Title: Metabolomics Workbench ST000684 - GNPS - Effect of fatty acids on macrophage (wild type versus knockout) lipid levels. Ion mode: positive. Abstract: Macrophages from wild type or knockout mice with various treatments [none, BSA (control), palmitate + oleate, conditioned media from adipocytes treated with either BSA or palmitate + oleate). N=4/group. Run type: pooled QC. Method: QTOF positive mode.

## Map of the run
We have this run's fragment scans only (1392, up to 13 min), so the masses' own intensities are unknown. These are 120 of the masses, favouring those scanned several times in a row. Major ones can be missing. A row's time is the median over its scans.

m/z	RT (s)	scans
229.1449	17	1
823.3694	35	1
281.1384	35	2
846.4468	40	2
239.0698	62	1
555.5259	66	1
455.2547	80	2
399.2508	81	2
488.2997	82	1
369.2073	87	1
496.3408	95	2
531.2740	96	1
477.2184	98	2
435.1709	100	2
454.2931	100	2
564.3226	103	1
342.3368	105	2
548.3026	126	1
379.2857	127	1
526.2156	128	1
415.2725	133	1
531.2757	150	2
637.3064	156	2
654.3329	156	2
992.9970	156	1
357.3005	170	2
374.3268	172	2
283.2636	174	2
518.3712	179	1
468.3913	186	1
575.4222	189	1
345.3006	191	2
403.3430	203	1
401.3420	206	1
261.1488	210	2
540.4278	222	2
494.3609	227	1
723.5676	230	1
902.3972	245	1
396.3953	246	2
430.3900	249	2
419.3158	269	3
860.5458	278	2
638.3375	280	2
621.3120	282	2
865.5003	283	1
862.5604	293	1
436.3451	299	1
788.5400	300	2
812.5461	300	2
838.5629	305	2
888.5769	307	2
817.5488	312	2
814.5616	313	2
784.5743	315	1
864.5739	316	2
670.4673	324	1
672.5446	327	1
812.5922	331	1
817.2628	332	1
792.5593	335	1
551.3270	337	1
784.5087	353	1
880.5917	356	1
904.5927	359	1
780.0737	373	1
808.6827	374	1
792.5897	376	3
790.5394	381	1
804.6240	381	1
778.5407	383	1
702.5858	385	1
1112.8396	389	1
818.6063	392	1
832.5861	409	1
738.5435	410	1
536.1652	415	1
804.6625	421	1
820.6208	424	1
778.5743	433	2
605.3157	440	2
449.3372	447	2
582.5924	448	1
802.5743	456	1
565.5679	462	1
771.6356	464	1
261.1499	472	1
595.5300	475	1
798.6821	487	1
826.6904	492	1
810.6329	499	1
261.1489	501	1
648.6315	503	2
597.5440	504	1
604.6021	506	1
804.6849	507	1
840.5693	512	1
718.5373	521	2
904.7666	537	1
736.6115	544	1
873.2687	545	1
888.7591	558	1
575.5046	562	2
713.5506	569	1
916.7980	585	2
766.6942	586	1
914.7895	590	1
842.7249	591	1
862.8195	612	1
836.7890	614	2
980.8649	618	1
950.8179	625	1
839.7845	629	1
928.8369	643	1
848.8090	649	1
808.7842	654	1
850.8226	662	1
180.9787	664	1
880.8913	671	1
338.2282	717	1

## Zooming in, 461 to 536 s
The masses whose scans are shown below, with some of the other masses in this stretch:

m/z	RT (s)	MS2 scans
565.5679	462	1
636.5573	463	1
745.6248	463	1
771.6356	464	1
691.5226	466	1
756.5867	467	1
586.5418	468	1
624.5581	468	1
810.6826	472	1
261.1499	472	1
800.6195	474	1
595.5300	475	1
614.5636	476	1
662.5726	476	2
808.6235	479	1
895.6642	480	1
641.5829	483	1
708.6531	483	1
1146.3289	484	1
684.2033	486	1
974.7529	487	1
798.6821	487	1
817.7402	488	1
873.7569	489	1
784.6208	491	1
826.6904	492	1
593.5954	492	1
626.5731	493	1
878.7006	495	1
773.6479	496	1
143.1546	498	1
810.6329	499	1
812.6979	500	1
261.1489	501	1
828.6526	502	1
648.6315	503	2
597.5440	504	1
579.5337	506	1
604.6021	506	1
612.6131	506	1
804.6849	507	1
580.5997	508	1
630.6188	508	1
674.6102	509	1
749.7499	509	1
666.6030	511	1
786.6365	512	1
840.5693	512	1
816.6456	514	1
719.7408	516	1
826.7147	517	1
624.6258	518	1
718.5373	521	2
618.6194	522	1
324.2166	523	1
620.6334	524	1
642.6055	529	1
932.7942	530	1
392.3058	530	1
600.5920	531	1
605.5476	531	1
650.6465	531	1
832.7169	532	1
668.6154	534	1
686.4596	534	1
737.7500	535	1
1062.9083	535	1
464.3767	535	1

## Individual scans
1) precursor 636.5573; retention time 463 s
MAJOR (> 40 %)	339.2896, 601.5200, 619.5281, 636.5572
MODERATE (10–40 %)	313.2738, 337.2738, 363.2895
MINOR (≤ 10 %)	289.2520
Fragments are those of a diacylglycerol. Mass fits DG 36:3, C39H70O5, as [M+NH4]+. Only the total of carbons and double bonds is known.
Peaks: 289.2520 C20H33O+ | 313.2738 C19H37O3+ | 337.2738 C21H37O3+ | 339.2896 C21H39O3+ | 363.2895 C23H39O3+ | 601.5200 C39H69O4+ loss of H2O + NH3 | 619.5281 C39H71O5+ loss of NH3 | 636.5572 C39H74NO5+ precursor

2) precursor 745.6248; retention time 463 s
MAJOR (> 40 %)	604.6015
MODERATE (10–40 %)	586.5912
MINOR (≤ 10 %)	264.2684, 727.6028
Likely formula C42H85N2O6P ([M+H]+, ion C42H86N2O6P+). Class: Organic phosphoric acids and derivatives.
Peaks: 264.2684 C18H34N+ | 586.5912 C40H76NO+ | 604.6015 C40H78NO2+

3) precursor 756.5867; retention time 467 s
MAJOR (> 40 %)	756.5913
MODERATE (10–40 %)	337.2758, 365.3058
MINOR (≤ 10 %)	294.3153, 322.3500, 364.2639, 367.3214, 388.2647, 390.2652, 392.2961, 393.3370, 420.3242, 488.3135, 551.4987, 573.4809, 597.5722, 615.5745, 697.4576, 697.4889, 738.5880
Likely formula C43H82NO7P ([M+H]+, ion C43H83NO7P+). Class: Glycerophospholipids.
Peaks: 294.3153 C20H40N+ | 364.2639 C25H34NO+ | 365.3058 C23H41O3+ | 367.3214 C23H43O3+ | 388.2647 C27H34NO+ | 390.2652 C23H36NO4+ | 392.2961 C27H38NO+ | 393.3370 C25H45O3+ | 420.3242 C22H47NO4P+ | 488.3135 C25H47NO6P+ | 615.5745 C41H75O3+ | 756.5913 C43H83NO7P+ precursor

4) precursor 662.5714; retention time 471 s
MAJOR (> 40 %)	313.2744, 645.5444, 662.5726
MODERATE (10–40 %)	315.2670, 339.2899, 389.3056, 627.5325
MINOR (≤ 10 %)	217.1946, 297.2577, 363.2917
The fragments point to diacylglycerol: DG 16:0_22:4, C41H72O5, [M+NH4]+.
Peaks: 217.1946 C16H25+ | 297.2577 C22H33+ | 313.2744 C19H37O3+ | 315.2670 C22H35O+ | 339.2899 C21H39O3+ | 363.2917 C26H37N+• | 389.3056 C25H41O3+ | 627.5325 C41H71O4+ loss of H2O + NH3 | 645.5444 C41H73O5+ loss of NH3 | 662.5726 C41H76NO5+ precursor

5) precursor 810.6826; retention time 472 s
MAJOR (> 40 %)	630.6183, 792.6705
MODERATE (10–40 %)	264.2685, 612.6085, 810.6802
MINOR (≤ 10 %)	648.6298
The ion is C48H92NO8+. Class: Sphingolipids.
Peaks: 264.2685 C18H34N+ | 612.6085 C42H78NO+ | 630.6183 C42H80NO2+ | 648.6298 C42H82NO3+ | 792.6705 C48H90NO7+ loss of H2O | 810.6802 C48H92NO8+ precursor

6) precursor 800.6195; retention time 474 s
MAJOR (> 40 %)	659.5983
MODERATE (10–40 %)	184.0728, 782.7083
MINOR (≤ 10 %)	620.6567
The ion is C45H87NO8P+. Class: Glycerophospholipids.
Peaks: 184.0728 C5H15NO4P+ | 659.5983 C43H79O4+

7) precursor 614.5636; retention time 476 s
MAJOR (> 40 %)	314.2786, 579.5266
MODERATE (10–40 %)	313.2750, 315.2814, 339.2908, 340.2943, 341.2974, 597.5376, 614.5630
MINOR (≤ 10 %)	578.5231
Tentative composition C37H74NO5+. What was isolated is the M+2 isotope of that ion.

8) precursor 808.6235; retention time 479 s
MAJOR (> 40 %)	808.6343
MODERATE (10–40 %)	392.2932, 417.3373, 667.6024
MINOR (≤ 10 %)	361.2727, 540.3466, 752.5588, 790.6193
Likely formula C47H86NO7P ([M+H]+, ion C47H87NO7P+). Class: Glycerophospholipids.
Peaks: 361.2727 C23H37O3+ | 417.3373 C27H45O3+ | 540.3466 C29H51NO6P+ | 667.6024 C45H79O3+ | 752.5588 C43H79NO7P+ loss of C4H8

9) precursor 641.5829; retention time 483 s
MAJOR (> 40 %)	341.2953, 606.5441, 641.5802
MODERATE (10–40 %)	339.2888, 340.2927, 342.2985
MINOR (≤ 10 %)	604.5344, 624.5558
The ion is C38H77N2O5+. This ion alone may not settle the call.
Peaks: 339.2888 C21H39O3+ | 341.2953 C23H37N2+ | 606.5441 C38H72NO4+ loss of H2O + NH3 | 624.5558 C38H74NO5+ loss of NH3 | 641.5802 C38H77N2O5+ precursor

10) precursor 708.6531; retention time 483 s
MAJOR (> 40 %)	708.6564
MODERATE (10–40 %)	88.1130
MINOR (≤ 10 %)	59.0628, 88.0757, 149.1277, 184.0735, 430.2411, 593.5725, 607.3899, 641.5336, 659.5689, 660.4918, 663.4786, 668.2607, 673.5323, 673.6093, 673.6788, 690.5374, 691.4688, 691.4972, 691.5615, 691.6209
Fragments with one fitting formula: 149.1277 C6H17N2O2+, 88.1130 C5H14N+, 88.0757 C4H10NO+. Candidate ion formulas, none certain: C44H86NO5+ 0.13. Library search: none.

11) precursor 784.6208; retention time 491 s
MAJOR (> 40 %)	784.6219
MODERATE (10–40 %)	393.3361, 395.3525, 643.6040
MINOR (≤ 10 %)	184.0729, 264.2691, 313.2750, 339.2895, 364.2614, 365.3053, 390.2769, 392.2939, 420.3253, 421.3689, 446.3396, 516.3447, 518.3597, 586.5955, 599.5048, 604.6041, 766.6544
The ion is C45H87NO7P+. Class: Glycerophospholipids.
Peaks: 184.0729 C5H15NO4P+ | 264.2691 C18H34N+ | 313.2750 C19H37O3+ | 339.2895 C21H39O3+ | 365.3053 C23H41O3+ | 393.3361 C25H45O3+ | 395.3525 C25H47O3+ | 421.3689 C27H49O3+ | 446.3396 C24H49NO4P+ | 516.3447 C27H51NO6P+ | 518.3597 C27H53NO6P+ | 586.5955 C40H76NO+ | 604.6041 C40H78NO2+ | 643.6040 C43H79O3+ | 784.6219 C45H87NO7P+ precursor

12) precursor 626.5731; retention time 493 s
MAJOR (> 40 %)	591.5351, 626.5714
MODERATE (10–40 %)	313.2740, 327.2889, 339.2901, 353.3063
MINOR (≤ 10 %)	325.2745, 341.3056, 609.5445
Lipid: DG 35:1 (C38H72O5, [M+NH4]+).
Peaks: 313.2740 C19H37O3+ | 325.2745 C20H37O3+ | 327.2889 C20H39O3+ | 339.2901 C21H39O3+ | 341.3056 C21H41O3+ | 353.3063 C22H41O3+ | 591.5351 C38H71O4+ loss of H2O + NH3 | 609.5445 C38H73O5+ loss of NH3 | 626.5714 C38H76NO5+ precursor

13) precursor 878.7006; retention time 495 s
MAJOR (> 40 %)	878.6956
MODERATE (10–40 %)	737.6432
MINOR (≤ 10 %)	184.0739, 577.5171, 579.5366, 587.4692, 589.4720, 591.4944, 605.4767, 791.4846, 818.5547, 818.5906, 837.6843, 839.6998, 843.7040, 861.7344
ether phosphatidylcholine; PC O-44:5; C52H96NO7P; [M+H]+.
Peaks: 184.0739 C5H15NO4P+ | 577.5171 C37H69O4+ | 579.5366 C37H71O4+ | 589.4720 C37H66O3P+ | 878.6956 C52H97NO7P+ precursor

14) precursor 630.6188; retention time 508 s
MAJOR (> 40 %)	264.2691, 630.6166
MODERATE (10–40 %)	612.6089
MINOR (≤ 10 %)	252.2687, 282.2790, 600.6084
The ion is C42H80NO2+. Class: Sphingolipids.
Peaks: 252.2687 C17H34N+ | 264.2691 C18H34N+ | 282.2790 C18H36NO+ | 600.6084 C41H78NO+ loss of CH2O | 612.6089 C42H78NO+ loss of H2O

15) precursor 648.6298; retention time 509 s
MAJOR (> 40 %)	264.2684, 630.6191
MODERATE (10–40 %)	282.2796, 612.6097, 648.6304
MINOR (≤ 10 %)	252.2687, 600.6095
Cer 18:1;O2/24:1, C42H81NO3, [M+H]+; ceramide by its class-specific fragments. Double-bond positions are not determined.
Peaks: 252.2687 C17H34N+ | 264.2684 C18H34N+ | 282.2796 C18H36NO+ | 600.6095 C41H78NO+ loss of CH4O2 | 612.6097 C42H78NO+ loss of 2 H2O | 630.6191 C42H80NO2+ loss of H2O | 648.6304 C42H82NO3+ precursor

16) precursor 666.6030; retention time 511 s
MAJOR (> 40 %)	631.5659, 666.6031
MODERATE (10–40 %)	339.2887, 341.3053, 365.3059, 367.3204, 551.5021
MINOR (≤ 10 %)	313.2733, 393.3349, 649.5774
diacylglycerol; DG 38:2; C41H76O5; [M+NH4]+.
Peaks: 313.2733 C19H37O3+ | 339.2887 C21H39O3+ | 341.3053 C21H41O3+ | 365.3059 C23H41O3+ | 367.3204 C23H43O3+ | 393.3349 C25H45O3+ | 551.5021 C35H67O4+ | 631.5659 C41H75O4+ loss of H2O + NH3 | 649.5774 C41H77O5+ loss of NH3 | 666.6031 C41H80NO5+ precursor

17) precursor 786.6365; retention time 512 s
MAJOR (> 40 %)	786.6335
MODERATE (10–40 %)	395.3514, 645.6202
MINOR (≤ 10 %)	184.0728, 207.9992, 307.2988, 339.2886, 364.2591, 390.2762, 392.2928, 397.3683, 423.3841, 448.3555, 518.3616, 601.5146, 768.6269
The ion is C45H89NO7P+. Class: Glycerophospholipids.
Peaks: 184.0728 C5H15NO4P+ | 207.9992 C5H7NO6P+ | 307.2988 C21H39O+ | 339.2886 C21H39O3+ | 364.2591 C18H39NO4P+ | 390.2762 C20H41NO4P+ | 395.3514 C25H47O3+ | 397.3683 C25H49O3+ | 423.3841 C27H51O3+ | 448.3555 C24H51NO4P+ | 518.3616 C27H53NO6P+ | 645.6202 C43H81O3+ | 768.6269 C45H87NO6P+ loss of H2O | 786.6335 C45H89NO7P+ precursor

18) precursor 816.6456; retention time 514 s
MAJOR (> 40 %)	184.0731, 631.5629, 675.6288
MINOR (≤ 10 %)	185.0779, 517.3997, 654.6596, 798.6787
Formula only (level 4): ion C46H91NO8P+; adduct uncertain.
Peaks: 184.0731 C5H15NO4P+ | 517.3997 C29H58O5P+ | 631.5629 C41H75O4+ | 675.6288 C44H83O4+

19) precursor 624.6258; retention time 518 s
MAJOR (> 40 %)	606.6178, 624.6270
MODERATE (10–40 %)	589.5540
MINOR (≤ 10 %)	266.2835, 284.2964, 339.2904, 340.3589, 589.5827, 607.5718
Tentative: Cer 40:0;O2 (C40H81NO3, [M+H]+). Only the total of carbons and double bonds is known. (ceramide).
Peaks: 266.2835 C18H36N+ | 284.2964 C18H38NO+ | 340.3589 C22H46NO+ | 606.6178 C40H80NO2+ loss of H2O | 624.6270 C40H82NO3+ precursor

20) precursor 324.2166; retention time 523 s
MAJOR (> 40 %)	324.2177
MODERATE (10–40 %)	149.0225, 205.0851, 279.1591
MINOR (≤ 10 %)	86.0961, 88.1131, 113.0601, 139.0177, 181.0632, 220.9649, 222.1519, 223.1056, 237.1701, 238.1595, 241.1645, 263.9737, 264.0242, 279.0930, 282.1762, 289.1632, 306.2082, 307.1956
The ion is C18H30NO4+.
Peaks: 86.0961 C5H12N+ | 113.0601 C6H9O2+ | 149.0225 C8H5O3+ | 238.1595 C17H20N+ | 279.1591 C16H23O4+ loss of C2H7N | 306.2082 C18H28NO3+ loss of H2O | 324.2177 C18H30NO4+ precursor
Candidates for C18H26O4 [M+NH4]+, with the chance of each: Dipentyl phthalate, CCCCCOC(=O)c1ccccc1C(=O)OCCCCC, p=0.09 | 1-O-butyl 4-O-hexyl benzene-1,4-dicarboxylate, CCCCCCOC(=O)c1ccc(C(=O)OCCCC)cc1, p=0.05 | not listed, p=0.86

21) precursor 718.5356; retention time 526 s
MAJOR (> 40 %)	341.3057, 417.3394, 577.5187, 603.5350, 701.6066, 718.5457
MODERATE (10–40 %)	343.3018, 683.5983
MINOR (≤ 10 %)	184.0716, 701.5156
Lipid: PE 34:1 (C39H76NO8P, [M+H]+). Only the total of carbons and double bonds is known.
Peaks: 341.3057 C21H41O3+ | 577.5187 C37H69O4+ | 701.5156 C39H74O8P+ loss of NH3 | 718.5457 C39H77NO8P+ precursor

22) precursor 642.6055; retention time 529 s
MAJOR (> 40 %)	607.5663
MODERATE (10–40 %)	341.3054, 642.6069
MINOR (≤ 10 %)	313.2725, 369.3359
Fragments are those of a diacylglycerol. Mass fits DG 18:0_18:0, C39H76O5, as [M+NH4]+. Branching and the place of the chain on the backbone are not determined.
Peaks: 313.2725 C19H37O3+ | 341.3054 C21H41O3+ | 369.3359 C23H45O3+ | 607.5663 C39H75O4+ loss of H2O + NH3 | 642.6069 C39H80NO5+ precursor

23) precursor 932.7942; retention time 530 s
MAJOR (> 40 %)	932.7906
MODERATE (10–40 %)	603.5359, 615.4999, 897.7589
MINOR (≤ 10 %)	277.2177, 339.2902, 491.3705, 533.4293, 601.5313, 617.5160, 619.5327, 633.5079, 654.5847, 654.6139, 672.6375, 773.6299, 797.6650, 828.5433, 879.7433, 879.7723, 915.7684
Tentative composition C57H106NO8+.
Peaks: 277.2177 C18H29O2+ | 339.2902 C21H39O3+ | 491.3705 C30H51O5+ | 603.5359 C39H71O4+ | 615.4999 C39H67O5+ | 617.5160 C39H69O5+ | 619.5327 C39H71O5+ | 633.5079 C39H69O6+ | 654.5847 C43H76NO3+ | 773.6299 C48H85O7+ | 879.7433 C57H99O6+ loss of 2 H2O + NH3 | 897.7589 C57H101O7+ loss of H2O + NH3 | 915.7684 C57H103O8+ loss of NH3 | 932.7906 C57H106NO8+ precursor

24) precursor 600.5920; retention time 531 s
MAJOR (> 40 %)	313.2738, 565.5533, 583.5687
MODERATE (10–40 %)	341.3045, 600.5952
Likely formula C37H74O4 ([M+NH4]+, ion C37H78NO4+). Class: Glycerolipids.
Peaks: 313.2738 C19H37O3+ | 565.5533 C37H73O3+ loss of H2O + NH3 | 583.5687 C37H75O4+ loss of NH3 | 600.5952 C37H78NO4+ precursor

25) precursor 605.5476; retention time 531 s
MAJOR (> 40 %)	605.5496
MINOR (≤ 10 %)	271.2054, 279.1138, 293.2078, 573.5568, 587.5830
Comes out with scan 24, and together they fit one molecule, C37H74O4, as [M+NH4]+ there and [M+Na]+ here. The ion is then C37H74NaO4+.

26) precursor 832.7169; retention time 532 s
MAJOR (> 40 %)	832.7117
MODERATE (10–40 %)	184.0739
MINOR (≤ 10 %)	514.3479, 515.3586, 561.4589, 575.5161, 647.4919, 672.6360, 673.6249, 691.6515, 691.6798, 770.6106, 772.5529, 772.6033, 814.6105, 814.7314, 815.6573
ether phosphatidylcholine; PC O-40:0; C48H98NO7P; [M+H]+.
Peaks: 184.0739 C5H15NO4P+ | 575.5161 C34H72O4P+ | 673.6249 C41H86O4P+ | 832.7117 C48H99NO7P+ precursor

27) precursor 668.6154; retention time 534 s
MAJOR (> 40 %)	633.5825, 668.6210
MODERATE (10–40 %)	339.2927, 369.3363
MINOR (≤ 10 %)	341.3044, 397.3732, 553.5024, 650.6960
Likely formula C41H78O5 ([M+NH4]+, ion C41H82NO5+). Class: Glycerolipids.
Peaks: 339.2927 C24H37N+• | 341.3044 C21H41O3+ | 369.3363 C23H45O3+ | 633.5825 C41H77O4+ loss of H2O + NH3 | 668.6210 C41H82NO5+ precursor

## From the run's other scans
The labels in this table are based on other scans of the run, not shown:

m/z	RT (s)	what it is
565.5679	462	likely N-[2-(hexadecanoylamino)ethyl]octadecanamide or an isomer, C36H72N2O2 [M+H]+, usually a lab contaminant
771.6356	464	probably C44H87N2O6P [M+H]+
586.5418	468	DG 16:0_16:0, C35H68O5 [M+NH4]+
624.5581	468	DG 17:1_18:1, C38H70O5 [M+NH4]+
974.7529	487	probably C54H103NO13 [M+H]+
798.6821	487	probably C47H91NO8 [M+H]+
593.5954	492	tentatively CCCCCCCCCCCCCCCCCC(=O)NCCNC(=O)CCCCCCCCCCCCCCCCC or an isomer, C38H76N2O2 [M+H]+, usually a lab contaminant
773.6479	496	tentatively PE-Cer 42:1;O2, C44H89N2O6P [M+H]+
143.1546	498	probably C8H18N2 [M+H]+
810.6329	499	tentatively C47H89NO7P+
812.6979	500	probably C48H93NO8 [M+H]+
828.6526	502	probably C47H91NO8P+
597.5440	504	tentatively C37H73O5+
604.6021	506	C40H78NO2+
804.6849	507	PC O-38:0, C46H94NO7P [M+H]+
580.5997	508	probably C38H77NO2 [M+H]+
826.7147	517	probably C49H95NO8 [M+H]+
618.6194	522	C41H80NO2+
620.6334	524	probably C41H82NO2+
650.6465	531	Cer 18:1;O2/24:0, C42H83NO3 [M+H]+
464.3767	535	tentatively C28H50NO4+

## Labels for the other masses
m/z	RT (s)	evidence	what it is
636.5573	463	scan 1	DG 36:3, C39H70O5 [M+NH4]+
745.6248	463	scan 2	probably C42H85N2O6P [M+H]+
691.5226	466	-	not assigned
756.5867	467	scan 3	probably C43H82NO7P [M+H]+
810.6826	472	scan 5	C48H92NO8+
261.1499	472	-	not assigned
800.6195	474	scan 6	C45H87NO8P+
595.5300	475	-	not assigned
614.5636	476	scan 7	perhaps an isotope peak of C37H74NO5+
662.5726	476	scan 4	DG 16:0_22:4, C41H72O5 [M+NH4]+
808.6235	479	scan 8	probably C47H86NO7P [M+H]+
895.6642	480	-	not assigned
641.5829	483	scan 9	probably C38H77N2O5+
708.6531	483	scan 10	not assigned
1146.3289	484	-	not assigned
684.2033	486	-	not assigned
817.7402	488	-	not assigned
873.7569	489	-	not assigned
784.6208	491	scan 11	C45H87NO7P+
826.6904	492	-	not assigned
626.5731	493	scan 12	DG 35:1, C38H72O5 [M+NH4]+
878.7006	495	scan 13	PC O-44:5, C52H96NO7P [M+H]+
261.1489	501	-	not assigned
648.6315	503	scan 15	Cer 18:1;O2/24:1, C42H81NO3 [M+H]+
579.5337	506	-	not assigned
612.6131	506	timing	probably [M+H-2H2O]+ of the molecule that gives 648.6315 (Cer 18:1;O2/24:1)
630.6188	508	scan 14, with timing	probably [M+H-H2O]+ of the molecule that gives 648.6315 (Cer 18:1;O2/24:1)
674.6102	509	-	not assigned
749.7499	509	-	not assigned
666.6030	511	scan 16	DG 38:2, C41H76O5 [M+NH4]+
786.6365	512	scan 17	C45H89NO7P+
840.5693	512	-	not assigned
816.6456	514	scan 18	C46H91NO8P+
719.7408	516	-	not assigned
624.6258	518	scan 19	tentatively Cer 40:0;O2 or an isomer, C40H81NO3 [M+H]+
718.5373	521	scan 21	PE 34:1, C39H76NO8P [M+H]+
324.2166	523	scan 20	C18H30NO4+
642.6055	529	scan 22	DG 18:0_18:0, C39H76O5 [M+NH4]+
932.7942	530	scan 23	tentatively C57H106NO8+
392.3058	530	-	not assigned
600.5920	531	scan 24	probably C37H74O4 [M+NH4]+
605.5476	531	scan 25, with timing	probably [M+Na]+ of the molecule that gives 600.5920 (C37H74O4)
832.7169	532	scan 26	PC O-40:0, C48H98NO7P [M+H]+
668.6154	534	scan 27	probably C41H78O5 [M+NH4]+
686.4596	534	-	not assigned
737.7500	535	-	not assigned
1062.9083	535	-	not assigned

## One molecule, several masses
- At 503 s, 3 masses probably come from one molecule, Cer 18:1;O2/24:1 (C42H81NO3): 648.6315 [M+H]+, 630.6188 [M+H-H2O]+ and 612.6131 [M+H-2H2O]+.
- At 531 s, 2 masses probably come from one molecule, C37H74O4: 600.5920 [M+NH4]+ and 605.5476 [M+Na]+.